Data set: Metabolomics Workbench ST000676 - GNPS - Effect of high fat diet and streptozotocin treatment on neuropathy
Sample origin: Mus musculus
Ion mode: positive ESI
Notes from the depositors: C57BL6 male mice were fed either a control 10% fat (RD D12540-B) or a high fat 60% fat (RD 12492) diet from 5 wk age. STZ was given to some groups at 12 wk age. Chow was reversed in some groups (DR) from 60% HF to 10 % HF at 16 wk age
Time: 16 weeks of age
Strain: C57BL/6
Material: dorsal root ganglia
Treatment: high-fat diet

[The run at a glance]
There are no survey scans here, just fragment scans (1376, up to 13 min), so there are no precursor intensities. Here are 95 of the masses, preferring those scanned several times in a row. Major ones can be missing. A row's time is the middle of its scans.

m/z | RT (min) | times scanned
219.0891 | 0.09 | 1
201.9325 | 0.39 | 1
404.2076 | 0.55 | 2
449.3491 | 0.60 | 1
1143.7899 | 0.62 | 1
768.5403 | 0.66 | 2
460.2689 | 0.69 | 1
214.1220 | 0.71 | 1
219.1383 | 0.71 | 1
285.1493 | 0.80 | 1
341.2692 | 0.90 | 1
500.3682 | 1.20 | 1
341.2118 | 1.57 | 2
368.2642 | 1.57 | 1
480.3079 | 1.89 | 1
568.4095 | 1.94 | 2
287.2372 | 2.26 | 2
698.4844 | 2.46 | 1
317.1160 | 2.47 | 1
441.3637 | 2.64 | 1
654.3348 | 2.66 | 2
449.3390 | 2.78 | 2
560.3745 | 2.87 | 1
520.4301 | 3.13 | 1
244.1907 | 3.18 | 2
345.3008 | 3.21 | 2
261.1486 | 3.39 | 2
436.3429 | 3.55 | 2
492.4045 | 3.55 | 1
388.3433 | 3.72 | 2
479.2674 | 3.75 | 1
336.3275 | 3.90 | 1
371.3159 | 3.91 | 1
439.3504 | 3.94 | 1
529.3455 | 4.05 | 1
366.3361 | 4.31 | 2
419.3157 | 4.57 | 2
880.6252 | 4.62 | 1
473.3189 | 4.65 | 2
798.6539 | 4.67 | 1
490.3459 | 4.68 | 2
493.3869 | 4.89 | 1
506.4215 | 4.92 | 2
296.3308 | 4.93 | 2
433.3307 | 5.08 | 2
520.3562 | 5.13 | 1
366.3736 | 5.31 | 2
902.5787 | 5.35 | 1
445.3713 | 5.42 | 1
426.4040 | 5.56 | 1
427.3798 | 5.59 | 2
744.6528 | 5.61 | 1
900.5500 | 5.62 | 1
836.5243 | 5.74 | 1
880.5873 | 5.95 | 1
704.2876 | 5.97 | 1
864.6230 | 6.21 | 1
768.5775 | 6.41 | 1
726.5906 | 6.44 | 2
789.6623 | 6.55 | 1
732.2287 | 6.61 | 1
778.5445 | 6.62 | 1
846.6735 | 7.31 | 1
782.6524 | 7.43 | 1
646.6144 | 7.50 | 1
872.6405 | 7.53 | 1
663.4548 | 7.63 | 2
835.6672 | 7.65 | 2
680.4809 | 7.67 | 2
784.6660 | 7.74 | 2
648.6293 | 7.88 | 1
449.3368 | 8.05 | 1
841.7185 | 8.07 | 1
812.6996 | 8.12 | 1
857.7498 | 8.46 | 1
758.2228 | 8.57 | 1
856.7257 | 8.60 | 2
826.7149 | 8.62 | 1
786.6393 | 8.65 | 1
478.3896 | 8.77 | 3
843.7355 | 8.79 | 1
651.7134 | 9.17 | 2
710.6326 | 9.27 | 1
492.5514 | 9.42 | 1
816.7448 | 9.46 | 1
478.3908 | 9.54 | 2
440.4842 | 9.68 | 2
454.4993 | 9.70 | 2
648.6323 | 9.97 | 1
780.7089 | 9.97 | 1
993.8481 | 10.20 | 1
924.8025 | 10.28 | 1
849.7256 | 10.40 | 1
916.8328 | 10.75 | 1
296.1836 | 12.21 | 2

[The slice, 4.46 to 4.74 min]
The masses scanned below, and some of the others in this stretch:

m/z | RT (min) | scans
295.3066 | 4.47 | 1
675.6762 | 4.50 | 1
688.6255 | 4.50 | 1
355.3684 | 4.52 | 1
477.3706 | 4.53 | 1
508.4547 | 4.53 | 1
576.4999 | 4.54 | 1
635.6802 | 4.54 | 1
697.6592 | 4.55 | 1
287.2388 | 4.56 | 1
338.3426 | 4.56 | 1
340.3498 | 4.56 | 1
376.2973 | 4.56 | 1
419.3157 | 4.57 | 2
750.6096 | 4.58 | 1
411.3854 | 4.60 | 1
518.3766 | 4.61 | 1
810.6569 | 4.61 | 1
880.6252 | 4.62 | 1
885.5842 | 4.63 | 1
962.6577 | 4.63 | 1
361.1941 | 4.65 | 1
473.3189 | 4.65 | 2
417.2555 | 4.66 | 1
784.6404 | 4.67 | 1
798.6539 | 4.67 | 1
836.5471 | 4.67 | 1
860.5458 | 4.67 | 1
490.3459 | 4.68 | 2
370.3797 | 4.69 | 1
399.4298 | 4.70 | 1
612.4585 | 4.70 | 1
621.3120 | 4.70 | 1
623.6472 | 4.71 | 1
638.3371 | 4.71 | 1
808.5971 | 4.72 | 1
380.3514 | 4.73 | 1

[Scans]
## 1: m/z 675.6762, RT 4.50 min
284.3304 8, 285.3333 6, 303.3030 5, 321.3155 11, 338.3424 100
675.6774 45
Composition C44H87N2O2+; not identified further.
Peak assignments: 284.3304 C19H42N+; 303.3030 C22H39+; 321.3155 C22H41O+; 338.3424 C22H44NO+; 675.6774 C44H87N2O2+ precursor

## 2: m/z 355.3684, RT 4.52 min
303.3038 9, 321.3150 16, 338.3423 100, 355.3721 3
Composition C22H47N2O+; not identified further.
Peak assignments: 338.3423 C22H44NO+ loss of NH3; 355.3721 C22H47N2O+ precursor

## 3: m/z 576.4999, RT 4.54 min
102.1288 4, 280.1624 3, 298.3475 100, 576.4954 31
Ion formula probably C36H66NO4+. A better scan would help confirm this.
Peak assignments: 298.3475 C20H44N+; 576.4954 C36H66NO4+ precursor

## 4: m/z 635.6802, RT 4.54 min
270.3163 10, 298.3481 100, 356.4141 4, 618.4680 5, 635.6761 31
Tentative formulas, best first: C42H87N2O+, score 0.35.

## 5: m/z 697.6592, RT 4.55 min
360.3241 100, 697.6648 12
Ion formula probably C44H86N2NaO2+. A better scan would help confirm this.

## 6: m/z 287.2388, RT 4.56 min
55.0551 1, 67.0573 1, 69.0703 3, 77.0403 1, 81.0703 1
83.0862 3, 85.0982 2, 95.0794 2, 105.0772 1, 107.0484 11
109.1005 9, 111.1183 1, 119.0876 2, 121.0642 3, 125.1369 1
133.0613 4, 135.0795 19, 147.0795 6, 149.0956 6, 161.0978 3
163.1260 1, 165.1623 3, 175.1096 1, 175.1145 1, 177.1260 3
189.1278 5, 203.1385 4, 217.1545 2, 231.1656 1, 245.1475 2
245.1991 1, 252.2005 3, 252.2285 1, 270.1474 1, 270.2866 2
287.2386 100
Likely formula C20H30O ([M+H]+, ion C20H31O+).
Peak assignments: 55.0551 C4H7+; 69.0703 C5H9+; 81.0703 C6H9+; 83.0862 C6H11+; 107.0484 C7H7O+ loss of C13H24; 109.1005 C8H13+ loss of C12H18O; 121.0642 C8H9O+ loss of C12H22; 135.0795 C9H11O+ loss of C11H20; 147.0795 C10H11O+ loss of C10H20; 149.0956 C10H13O+ loss of C10H18; 177.1260 C12H17O+ loss of C8H14; 189.1278 C13H17O+ loss of C7H14; 287.2386 C20H31O+ precursor

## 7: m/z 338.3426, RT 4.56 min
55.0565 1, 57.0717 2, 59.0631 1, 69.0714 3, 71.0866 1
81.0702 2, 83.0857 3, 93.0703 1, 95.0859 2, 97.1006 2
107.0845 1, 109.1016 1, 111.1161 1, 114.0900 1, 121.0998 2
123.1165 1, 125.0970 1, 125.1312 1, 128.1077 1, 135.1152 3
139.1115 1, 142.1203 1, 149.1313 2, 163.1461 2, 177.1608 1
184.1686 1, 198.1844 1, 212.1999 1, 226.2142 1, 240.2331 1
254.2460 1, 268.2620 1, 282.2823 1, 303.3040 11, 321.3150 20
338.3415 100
Composition C22H44NO+; not identified further.
Peak assignments: 71.0866 C5H11+; 81.0702 C6H9+; 83.0857 C6H11+; 93.0703 C7H9+; 95.0859 C7H11+; 97.1006 C7H13+; 107.0845 C8H11+; 109.1016 C8H13+; 111.1161 C8H15+; 114.0900 C6H12NO+; 123.1165 C9H15+; 125.0970 C8H13O+; 125.1312 C9H17+; 128.1077 C7H14NO+; 139.1115 C9H15O+ loss of C13H29N; 149.1313 C11H17+; 184.1686 C11H22NO+ loss of C11H22; 198.1844 C12H24NO+ loss of C10H20; 212.1999 C13H26NO+ loss of C9H18; 240.2331 C15H30NO+ loss of C7H14; 254.2460 C16H32NO+ loss of C6H12; 268.2620 C17H34NO+ loss of C5H10; 303.3040 C22H39+ loss of H2O + NH3; 321.3150 C22H41O+ loss of NH3; 338.3415 C22H44NO+ precursor

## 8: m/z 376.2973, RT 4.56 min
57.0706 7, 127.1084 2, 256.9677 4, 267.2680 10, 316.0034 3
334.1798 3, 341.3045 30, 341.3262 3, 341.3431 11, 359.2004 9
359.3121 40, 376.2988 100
Composition C22H43KNO+; not identified further. Another ion of the same compound would help confirm this.

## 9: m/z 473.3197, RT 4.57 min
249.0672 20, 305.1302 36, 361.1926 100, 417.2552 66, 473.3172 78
Ion formula probably C29H46O3P+.
Peak assignments: 249.0672 C13H14O3P+; 305.1302 C17H22O3P+ loss of C12H24; 361.1926 C21H30O3P+ loss of C8H16; 417.2552 C25H38O3P+ loss of C4H8; 473.3172 C29H46O3P+ precursor

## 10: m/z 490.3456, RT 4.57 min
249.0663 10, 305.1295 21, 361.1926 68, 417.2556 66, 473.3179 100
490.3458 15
Ion formula probably C29H49NO3P+.
Peak assignments: 249.0663 C13H14O3P+; 305.1295 C17H22O3P+ loss of C12H27N; 361.1926 C21H30O3P+ loss of C8H19N; 417.2556 C25H38O3P+ loss of C4H11N; 473.3179 C29H46O3P+ loss of NH3; 490.3458 C29H49NO3P+ precursor

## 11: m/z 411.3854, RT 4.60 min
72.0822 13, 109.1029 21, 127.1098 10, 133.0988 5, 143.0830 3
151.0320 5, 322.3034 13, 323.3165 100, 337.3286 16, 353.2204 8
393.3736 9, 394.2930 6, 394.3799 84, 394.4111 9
Ion formula probably C26H51O3+. A better scan would help confirm this.

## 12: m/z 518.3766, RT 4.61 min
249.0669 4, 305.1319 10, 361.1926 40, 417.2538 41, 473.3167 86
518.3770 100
Losses from the precursor: C2H7N to 473.3167. Tentative formulas, best first: C31H53NO3P+, score 0.12.

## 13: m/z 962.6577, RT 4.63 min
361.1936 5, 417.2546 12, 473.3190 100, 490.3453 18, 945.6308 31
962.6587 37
Ion formula probably C58H94NO6P2+. Likely class: Benzene and substituted derivatives. Another ion of the same compound would help confirm this.
Peak assignments: 945.6308 C58H91O6P2+ loss of NH3; 962.6587 C58H94NO6P2+ precursor

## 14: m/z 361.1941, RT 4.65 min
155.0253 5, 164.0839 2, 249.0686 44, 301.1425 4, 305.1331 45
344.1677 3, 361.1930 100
Tentative formulas, best first: C20H29N2O2S+, score 0.50; C16H35NaO3PS+, score 0.08.

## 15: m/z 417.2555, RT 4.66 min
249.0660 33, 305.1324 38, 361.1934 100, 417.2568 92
Likely formula C25H37O3P ([M+H]+, ion C25H38O3P+). Likely class: Benzene and substituted derivatives.
Candidates for C25H37O3P [M+H]+, with the chance of each: CC(C)(C)c1ccc(OP(C)(=O)Oc2ccc(C(C)(C)C)cc2C(C)(C)C)cc1 (in silico): 0.08; Cc1ccc(OP(O)Oc2ccc(C(C)(C)C)cc2C(C)(C)C)c(C(C)(C)C)c1: 0.05; Cc1cc(C(C)(C)C)ccc1OP(O)Oc1ccc(C(C)(C)C)cc1C(C)(C)C: 0.04; none of these: 0.83
Peak assignments: 249.0660 C13H14O3P+ loss of C12H24; 361.1934 C21H30O3P+ loss of C4H8; 417.2568 C25H38O3P+ precursor

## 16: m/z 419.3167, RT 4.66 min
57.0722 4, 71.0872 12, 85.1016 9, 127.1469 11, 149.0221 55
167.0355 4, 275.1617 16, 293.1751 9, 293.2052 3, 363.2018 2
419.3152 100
Likely formula C26H42O4 ([M+H]+, ion C26H43O4+). A better scan would help confirm this.
Peak assignments: 85.1016 C6H13+; 127.1469 C9H19+; 149.0221 C8H5O3+; 293.1751 C17H25O4+ loss of C9H18; 419.3152 C26H43O4+ precursor

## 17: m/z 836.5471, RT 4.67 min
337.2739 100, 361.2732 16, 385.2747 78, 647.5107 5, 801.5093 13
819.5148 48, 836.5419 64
Likely formula C46H75O10P ([M+NH4]+, ion C46H79NO10P+).
Peak assignments: 337.2739 C21H37O3+; 361.2732 C23H37O3+; 385.2747 C25H37O3+; 801.5093 C46H74O9P+ loss of H2O + NH3; 819.5148 C46H76O10P+ loss of NH3; 836.5419 C46H79NO10P+ precursor

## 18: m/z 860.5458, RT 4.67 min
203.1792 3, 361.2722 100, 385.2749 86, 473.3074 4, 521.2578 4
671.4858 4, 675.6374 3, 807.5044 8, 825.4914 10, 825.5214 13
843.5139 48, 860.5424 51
Ion formula probably C48H79NO10P+.
Peak assignments: 361.2722 C23H37O3+; 385.2749 C25H37O3+; 843.5139 C48H76O10P+ loss of NH3; 860.5424 C48H79NO10P+ precursor

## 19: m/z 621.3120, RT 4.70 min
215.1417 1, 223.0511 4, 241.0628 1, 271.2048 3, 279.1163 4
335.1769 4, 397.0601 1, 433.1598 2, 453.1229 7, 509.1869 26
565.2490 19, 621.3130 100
Likely formula C33H50O7P2 ([M+H]+, ion C33H51O7P2+).
Peak assignments: 215.1417 C15H19O+; 223.0511 C11H12O3P+; 271.2048 C19H27O+; 397.0601 C17H19O7P2+; 453.1229 C21H27O7P2+ loss of C12H24; 509.1869 C25H35O7P2+ loss of C8H16; 565.2490 C29H43O7P2+ loss of C4H8; 621.3130 C33H51O7P2+ precursor

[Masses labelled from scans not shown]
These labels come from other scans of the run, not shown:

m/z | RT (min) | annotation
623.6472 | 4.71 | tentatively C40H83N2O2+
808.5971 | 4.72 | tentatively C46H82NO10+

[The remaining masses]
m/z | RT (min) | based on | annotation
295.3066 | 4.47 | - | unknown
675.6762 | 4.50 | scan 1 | C44H87N2O2+
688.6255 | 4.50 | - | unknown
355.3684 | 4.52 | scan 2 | C22H47N2O+
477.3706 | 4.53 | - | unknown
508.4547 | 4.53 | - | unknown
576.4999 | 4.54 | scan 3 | tentatively C36H66NO4+
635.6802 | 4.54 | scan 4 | unknown
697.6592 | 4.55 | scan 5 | tentatively C44H86N2NaO2+
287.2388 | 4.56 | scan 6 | probably C20H30O [M+H]+
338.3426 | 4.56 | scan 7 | C22H44NO+
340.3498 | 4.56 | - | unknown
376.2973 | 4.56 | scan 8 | probably C22H43KNO+
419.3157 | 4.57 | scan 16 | probably C26H42O4 [M+H]+
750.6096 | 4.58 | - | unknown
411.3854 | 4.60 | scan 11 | tentatively C26H51O3+
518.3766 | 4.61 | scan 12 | unknown
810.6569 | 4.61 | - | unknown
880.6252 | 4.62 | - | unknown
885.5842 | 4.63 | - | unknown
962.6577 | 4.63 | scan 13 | tentatively C58H94NO6P2+
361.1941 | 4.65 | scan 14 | unknown
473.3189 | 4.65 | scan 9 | tentatively C29H46O3P+
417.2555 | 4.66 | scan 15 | probably C25H37O3P [M+H]+
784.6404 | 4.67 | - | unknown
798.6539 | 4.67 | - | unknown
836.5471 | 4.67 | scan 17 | probably C46H75O10P [M+NH4]+
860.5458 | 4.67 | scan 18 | tentatively C48H79NO10P+
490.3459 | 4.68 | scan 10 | tentatively C29H49NO3P+
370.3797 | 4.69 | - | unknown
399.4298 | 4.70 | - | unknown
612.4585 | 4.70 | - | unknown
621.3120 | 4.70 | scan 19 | probably C33H50O7P2 [M+H]+
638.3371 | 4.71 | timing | probably [M+NH4]+ of the molecule that gives 621.3120 (C33H50O7P2)
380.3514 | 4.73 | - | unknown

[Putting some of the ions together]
- At 4.70 min, 2 masses probably come from one molecule, C33H50O7P2: 621.3120 [M+H]+ and 638.3371 [M+NH4]+.